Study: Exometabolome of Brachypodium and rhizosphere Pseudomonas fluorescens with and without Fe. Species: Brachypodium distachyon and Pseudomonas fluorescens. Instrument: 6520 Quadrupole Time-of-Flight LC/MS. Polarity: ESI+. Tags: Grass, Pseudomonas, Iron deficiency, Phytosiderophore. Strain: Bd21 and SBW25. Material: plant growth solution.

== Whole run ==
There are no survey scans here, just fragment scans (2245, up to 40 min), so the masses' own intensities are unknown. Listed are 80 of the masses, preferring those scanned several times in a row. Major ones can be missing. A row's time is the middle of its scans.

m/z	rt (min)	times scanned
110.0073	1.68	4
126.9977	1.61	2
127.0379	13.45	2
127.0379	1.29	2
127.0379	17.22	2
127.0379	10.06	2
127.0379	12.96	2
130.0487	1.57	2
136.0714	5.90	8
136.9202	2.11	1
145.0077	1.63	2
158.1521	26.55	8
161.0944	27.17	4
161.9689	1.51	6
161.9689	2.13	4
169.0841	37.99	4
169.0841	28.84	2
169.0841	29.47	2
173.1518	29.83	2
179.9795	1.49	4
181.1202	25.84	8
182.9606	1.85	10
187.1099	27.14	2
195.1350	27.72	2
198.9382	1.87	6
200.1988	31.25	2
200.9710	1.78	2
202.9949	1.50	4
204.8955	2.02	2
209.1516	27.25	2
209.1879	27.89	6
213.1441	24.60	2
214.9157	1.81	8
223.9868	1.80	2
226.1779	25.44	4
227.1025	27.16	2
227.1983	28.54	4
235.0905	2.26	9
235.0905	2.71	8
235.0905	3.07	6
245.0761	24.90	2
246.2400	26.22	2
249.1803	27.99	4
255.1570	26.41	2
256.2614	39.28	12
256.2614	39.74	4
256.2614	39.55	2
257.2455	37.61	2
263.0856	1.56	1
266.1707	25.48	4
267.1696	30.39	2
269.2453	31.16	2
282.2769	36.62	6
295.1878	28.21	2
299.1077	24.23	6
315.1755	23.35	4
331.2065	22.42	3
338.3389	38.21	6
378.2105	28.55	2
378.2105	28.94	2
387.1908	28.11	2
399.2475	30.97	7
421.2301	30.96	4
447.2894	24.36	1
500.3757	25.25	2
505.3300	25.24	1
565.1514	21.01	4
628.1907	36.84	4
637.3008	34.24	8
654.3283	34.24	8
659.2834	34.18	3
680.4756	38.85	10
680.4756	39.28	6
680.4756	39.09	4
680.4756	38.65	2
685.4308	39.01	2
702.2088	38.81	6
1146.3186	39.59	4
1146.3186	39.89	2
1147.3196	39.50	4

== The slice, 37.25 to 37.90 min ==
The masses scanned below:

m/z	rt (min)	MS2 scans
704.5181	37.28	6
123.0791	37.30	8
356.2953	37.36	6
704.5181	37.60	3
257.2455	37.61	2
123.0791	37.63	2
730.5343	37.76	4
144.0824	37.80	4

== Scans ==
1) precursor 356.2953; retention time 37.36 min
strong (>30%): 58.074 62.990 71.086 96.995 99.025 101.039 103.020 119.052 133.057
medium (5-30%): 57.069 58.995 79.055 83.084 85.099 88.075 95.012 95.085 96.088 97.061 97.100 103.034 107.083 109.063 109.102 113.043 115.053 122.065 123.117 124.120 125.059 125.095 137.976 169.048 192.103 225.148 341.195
Low-mass fragments fit 123.117 C9H15+, 115.053 C9H7+, 97.100 C7H13+, 95.085 C7H11+, 95.012 C5H3O2+, 88.075 C4H10NO+, 83.084 C6H11+, 57.069 C4H9+.

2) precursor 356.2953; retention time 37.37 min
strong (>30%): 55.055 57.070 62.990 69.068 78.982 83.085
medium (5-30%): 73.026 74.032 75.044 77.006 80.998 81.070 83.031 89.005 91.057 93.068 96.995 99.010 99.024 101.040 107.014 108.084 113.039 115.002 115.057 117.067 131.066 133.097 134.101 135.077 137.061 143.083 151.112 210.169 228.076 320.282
Low-mass fragments fit 115.002 C4H3O4+, 83.085 C6H11+, 81.070 C6H9+, 75.044 C3H7O2+, 57.070 C4H9+.

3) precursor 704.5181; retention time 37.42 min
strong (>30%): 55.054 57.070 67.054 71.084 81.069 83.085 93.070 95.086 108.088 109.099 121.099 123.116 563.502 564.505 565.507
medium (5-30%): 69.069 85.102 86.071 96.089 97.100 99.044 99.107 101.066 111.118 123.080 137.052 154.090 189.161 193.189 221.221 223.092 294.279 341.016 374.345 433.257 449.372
[M+H]+ of PE 33:1, C38H74NO8P (rule-based lipid annotation).
Assigned peaks: 55.054: C4H7+ | 57.070: C4H9+ | 67.054: C5H7+ | 69.069: C5H9+ | 81.069: C6H9+ | 83.085: C6H11+ | 93.070: C7H9+ | 95.086: C7H11+ | 97.100: C7H13+ | 99.044: C5H7O2+ | 123.080: C8H11O+ | 123.116: C9H15+ | 189.161: C14H21+ | 449.372: C25H54O4P+ | 563.502: C36H67O4+ | 564.505: C32H71NO4P+

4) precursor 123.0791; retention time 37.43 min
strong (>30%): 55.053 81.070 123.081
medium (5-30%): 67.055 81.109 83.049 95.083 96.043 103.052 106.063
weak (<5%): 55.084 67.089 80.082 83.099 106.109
Composition C8H11O+; not identified further. A better scan would help confirm this. Confidence 0.92.
Assigned peaks: 55.053: C4H7+ (loss of C4H4O) | 81.070: C6H9+ (loss of C2H2O) | 83.049: C5H7O+ (loss of C3H4) | 123.081: precursor

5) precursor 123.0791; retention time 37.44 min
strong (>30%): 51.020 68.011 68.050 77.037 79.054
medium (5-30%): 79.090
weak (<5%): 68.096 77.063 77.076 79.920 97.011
C8H11O+; most likely C8H10O as [M+H]+. No structure assigned. Some main peaks are unassigned, so the spectrum may be mixed.

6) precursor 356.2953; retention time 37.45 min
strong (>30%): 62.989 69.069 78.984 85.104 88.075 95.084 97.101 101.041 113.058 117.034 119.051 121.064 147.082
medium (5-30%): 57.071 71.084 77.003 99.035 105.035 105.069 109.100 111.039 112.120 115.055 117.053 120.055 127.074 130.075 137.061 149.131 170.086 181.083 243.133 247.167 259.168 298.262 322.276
Formula candidates: C21H42NOS+ 0.60. If right, neutral C21H41NOS, [M+H]+. Under C21H42NOS+: assigned product ions: 149.131 C11H17+, 147.082 C7H15OS+, 121.064 C8H9O+, 119.051 C5H11OS+, 109.100 C8H13+, 105.069 C8H9+, 105.035 C4H9OS+, 101.041 C5H9S+, 97.101 C7H13+, 88.075 C4H10NO+, 71.084 C5H11+, 69.069 C5H9+, 62.989 CH3OS+.

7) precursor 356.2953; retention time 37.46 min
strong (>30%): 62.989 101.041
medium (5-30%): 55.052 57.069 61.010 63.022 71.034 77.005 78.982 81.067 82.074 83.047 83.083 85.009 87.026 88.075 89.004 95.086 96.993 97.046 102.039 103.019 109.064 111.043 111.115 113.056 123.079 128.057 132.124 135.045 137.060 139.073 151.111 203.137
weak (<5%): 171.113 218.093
Formula candidates: C21H42NOS+ 0.56. If right, neutral C21H41NOS, [M+H]+. Under C21H42NOS+: fragment formulas: 151.111 C10H15O+, 123.079 C8H11O+, 111.115 C8H15+, 109.064 C7H9O+, 101.041 C5H9S+, 89.004 C3H5OS+, 88.075 C4H10NO+, 87.026 C4H7S+, 77.005 C2H5OS+, 63.022 C5H3+, 62.989 CH3OS+, 61.010 C2H5S+, 57.069 C4H9+.

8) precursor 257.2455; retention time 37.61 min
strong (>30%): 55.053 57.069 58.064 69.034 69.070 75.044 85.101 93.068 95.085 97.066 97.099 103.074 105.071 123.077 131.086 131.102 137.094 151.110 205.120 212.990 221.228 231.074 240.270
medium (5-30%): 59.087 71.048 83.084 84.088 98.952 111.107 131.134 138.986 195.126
Composition C16H33O2+; not identified further.

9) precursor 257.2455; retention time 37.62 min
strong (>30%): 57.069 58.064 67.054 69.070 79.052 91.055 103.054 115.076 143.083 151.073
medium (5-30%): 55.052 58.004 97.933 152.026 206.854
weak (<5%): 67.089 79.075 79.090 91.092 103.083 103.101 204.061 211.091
C16H33O2+; most likely C16H32O2 as [M+H]+. No structure assigned.

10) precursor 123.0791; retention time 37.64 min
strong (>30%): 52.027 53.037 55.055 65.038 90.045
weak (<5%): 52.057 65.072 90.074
Tentative composition C8H11O+. Confidence 0.79.
Chance of each structure for C8H10O [M+H]+: 2-prop-2-ynylcyclopent-3-en-1-ol, C#CCC1C=CCC1O (10%) | 2-methylhept-2-en-6-ynal, C#CCCC=C(C)C=O (5%) | 2,4-dimethylphenol, Cc1ccc(O)c(C)c1 (4%) | something else (81%)
Assigned peaks: 55.055: C4H7+ (loss of C4H4O) | 65.038: C5H5+ (loss of C3H6O) | 90.045: C7H6+•

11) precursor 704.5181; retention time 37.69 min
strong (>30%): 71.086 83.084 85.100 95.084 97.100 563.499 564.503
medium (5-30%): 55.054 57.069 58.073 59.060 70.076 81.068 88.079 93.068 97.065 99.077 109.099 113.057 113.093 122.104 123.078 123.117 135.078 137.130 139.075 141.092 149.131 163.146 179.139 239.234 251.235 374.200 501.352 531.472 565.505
PE 33:1, C38H74NO8P, [M+H]+; phosphatidylethanolamine by its class-specific fragments.
Assigned peaks: 55.054: C4H7+ | 57.069: C4H9+ | 71.086: C5H11+ | 83.084: C6H11+ | 85.100: C6H13+ | 93.068: C7H9+ | 95.084: C7H11+ | 97.100: C7H13+ | 109.099: C8H13+ | 135.078: C9H11O+ | 137.130: C10H17+ | 149.131: C11H17+ | 163.146: C12H19+ | 239.234: C16H31O+ | 251.235: C17H31O+ | 501.352: C24H54O8P+ | 531.472: C35H63O3+ | 563.499: C36H67O4+ | 564.503: C32H71NO4P+

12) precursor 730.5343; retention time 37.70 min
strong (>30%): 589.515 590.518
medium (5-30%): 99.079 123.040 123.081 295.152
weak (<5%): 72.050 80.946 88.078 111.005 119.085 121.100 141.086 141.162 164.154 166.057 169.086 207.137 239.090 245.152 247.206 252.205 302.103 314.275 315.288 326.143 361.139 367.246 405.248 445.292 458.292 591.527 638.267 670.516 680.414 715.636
Level 3: PE 35:2 | C40H76NO8P | [M+H]+.
Assigned peaks: 99.079: C6H11O+ | 295.152: C16H23O5+ | 589.515: C38H69O4+ | 591.527: C38H71O4+

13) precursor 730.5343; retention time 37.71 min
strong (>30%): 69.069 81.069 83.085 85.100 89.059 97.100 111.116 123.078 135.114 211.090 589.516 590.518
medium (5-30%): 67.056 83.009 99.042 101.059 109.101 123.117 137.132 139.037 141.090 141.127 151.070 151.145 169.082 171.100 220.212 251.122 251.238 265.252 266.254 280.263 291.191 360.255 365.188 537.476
Fragments are those of a phosphatidylethanolamine. Mass fits PE 35:2, C40H76NO8P, as [M+H]+. Only the total of carbons and double bonds is known.
Assigned peaks: 69.069: C5H9+ | 81.069: C6H9+ | 83.085: C6H11+ | 85.100: C6H13+ | 97.100: C7H13+ | 101.059: C5H9O2+ | 109.101: C8H13+ | 111.116: C8H15+ | 123.117: C9H15+ | 137.132: C10H17+ | 139.037: C7H7O3+ | 141.090: C8H13O2+ | 141.127: C9H17O+ | 171.100: C9H15O3+ | 265.252: C18H33O+ | 280.263: C18H34NO+ | 589.516: C38H69O4+ | 590.518: C38H70O4+•

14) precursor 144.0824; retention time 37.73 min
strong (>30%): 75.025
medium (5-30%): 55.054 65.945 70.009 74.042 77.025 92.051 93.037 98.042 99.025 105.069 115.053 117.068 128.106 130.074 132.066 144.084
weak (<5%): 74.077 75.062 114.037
Neutral losses: C2H7N to 99.025. Low-mass fragments fit 55.054 C4H7+. Formula candidates: C7H14NS+ 0.25.

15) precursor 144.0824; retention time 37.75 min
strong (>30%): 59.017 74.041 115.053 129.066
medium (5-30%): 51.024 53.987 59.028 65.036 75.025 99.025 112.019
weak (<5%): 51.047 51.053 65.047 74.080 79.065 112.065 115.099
Neutral losses: C2H7N to 99.025.

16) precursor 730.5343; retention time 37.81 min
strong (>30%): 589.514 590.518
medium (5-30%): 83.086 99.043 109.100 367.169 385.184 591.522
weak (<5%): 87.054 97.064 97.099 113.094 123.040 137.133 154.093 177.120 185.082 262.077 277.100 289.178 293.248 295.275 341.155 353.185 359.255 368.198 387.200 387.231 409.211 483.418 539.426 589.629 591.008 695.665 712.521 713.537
Fragments are those of a phosphatidylethanolamine. Mass fits PE 35:2, C40H76NO8P, as [M+H]+.
Assigned peaks: 99.043: C5H7O2+ | 109.100: C8H13+ | 589.514: C38H69O4+ | 590.518: C34H73NO4P+

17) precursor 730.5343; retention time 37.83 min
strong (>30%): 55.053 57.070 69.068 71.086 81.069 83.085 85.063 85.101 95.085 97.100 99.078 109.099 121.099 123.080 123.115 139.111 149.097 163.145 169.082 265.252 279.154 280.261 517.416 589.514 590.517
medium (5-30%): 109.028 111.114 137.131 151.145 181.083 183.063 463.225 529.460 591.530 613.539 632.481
PE 35:2, C40H76NO8P, [M+H]+; phosphatidylethanolamine by its class-specific fragments.
Assigned peaks: 55.053: C4H7+ | 57.070: C4H9+ | 71.086: C5H11+ | 81.069: C6H9+ | 83.085: C6H11+ | 85.063: C5H9O+ | 85.101: C6H13+ | 95.085: C7H11+ | 97.100: C7H13+ | 109.028: C6H5O2+ | 109.099: C8H13+ | 123.080: C8H11O+ | 123.115: C9H15+ | 137.131: C10H17+ | 139.111: C9H15O+ | 183.063: C9H11O4+ | 265.252: C18H33O+ | 280.261: C18H34NO+ | 589.514: C38H69O4+ | 591.530: C38H71O4+

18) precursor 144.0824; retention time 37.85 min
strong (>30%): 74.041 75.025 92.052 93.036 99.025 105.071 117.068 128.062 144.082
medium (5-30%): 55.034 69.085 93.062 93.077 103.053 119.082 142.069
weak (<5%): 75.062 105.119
Tentative composition C7H14NS+. A better scan would help confirm this. Some main peaks are unassigned, so the spectrum may be mixed.

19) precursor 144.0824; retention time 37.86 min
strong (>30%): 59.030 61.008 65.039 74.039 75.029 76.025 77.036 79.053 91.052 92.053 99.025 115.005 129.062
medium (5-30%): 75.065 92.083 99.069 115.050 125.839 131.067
Tentative composition C7H14NS+. A better scan would help confirm this.

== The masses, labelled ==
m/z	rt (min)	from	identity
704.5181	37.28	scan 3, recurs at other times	PE 33:1, C38H74NO8P [M+H]+ (perhaps background, or a peak's tail)
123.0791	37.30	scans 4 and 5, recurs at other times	probably C8H10O [M+H]+ (the spectrum may be mixed) (perhaps background, or a peak's tail)
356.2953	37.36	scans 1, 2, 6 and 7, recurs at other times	unassigned (perhaps background, or a peak's tail)
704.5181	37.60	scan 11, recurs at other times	PE 33:1, C38H74NO8P [M+H]+ (perhaps background, or a peak's tail)
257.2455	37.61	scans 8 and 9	probably C16H32O2 [M+H]+
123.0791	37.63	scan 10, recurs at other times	tentatively C8H11O+ (perhaps background, or a peak's tail)
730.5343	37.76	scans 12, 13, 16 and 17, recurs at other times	PE 35:2, C40H76NO8P [M+H]+ (perhaps background, or a peak's tail)
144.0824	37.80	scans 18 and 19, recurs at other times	tentatively C7H14NS+ (the spectrum may be mixed) (perhaps background, or a peak's tail)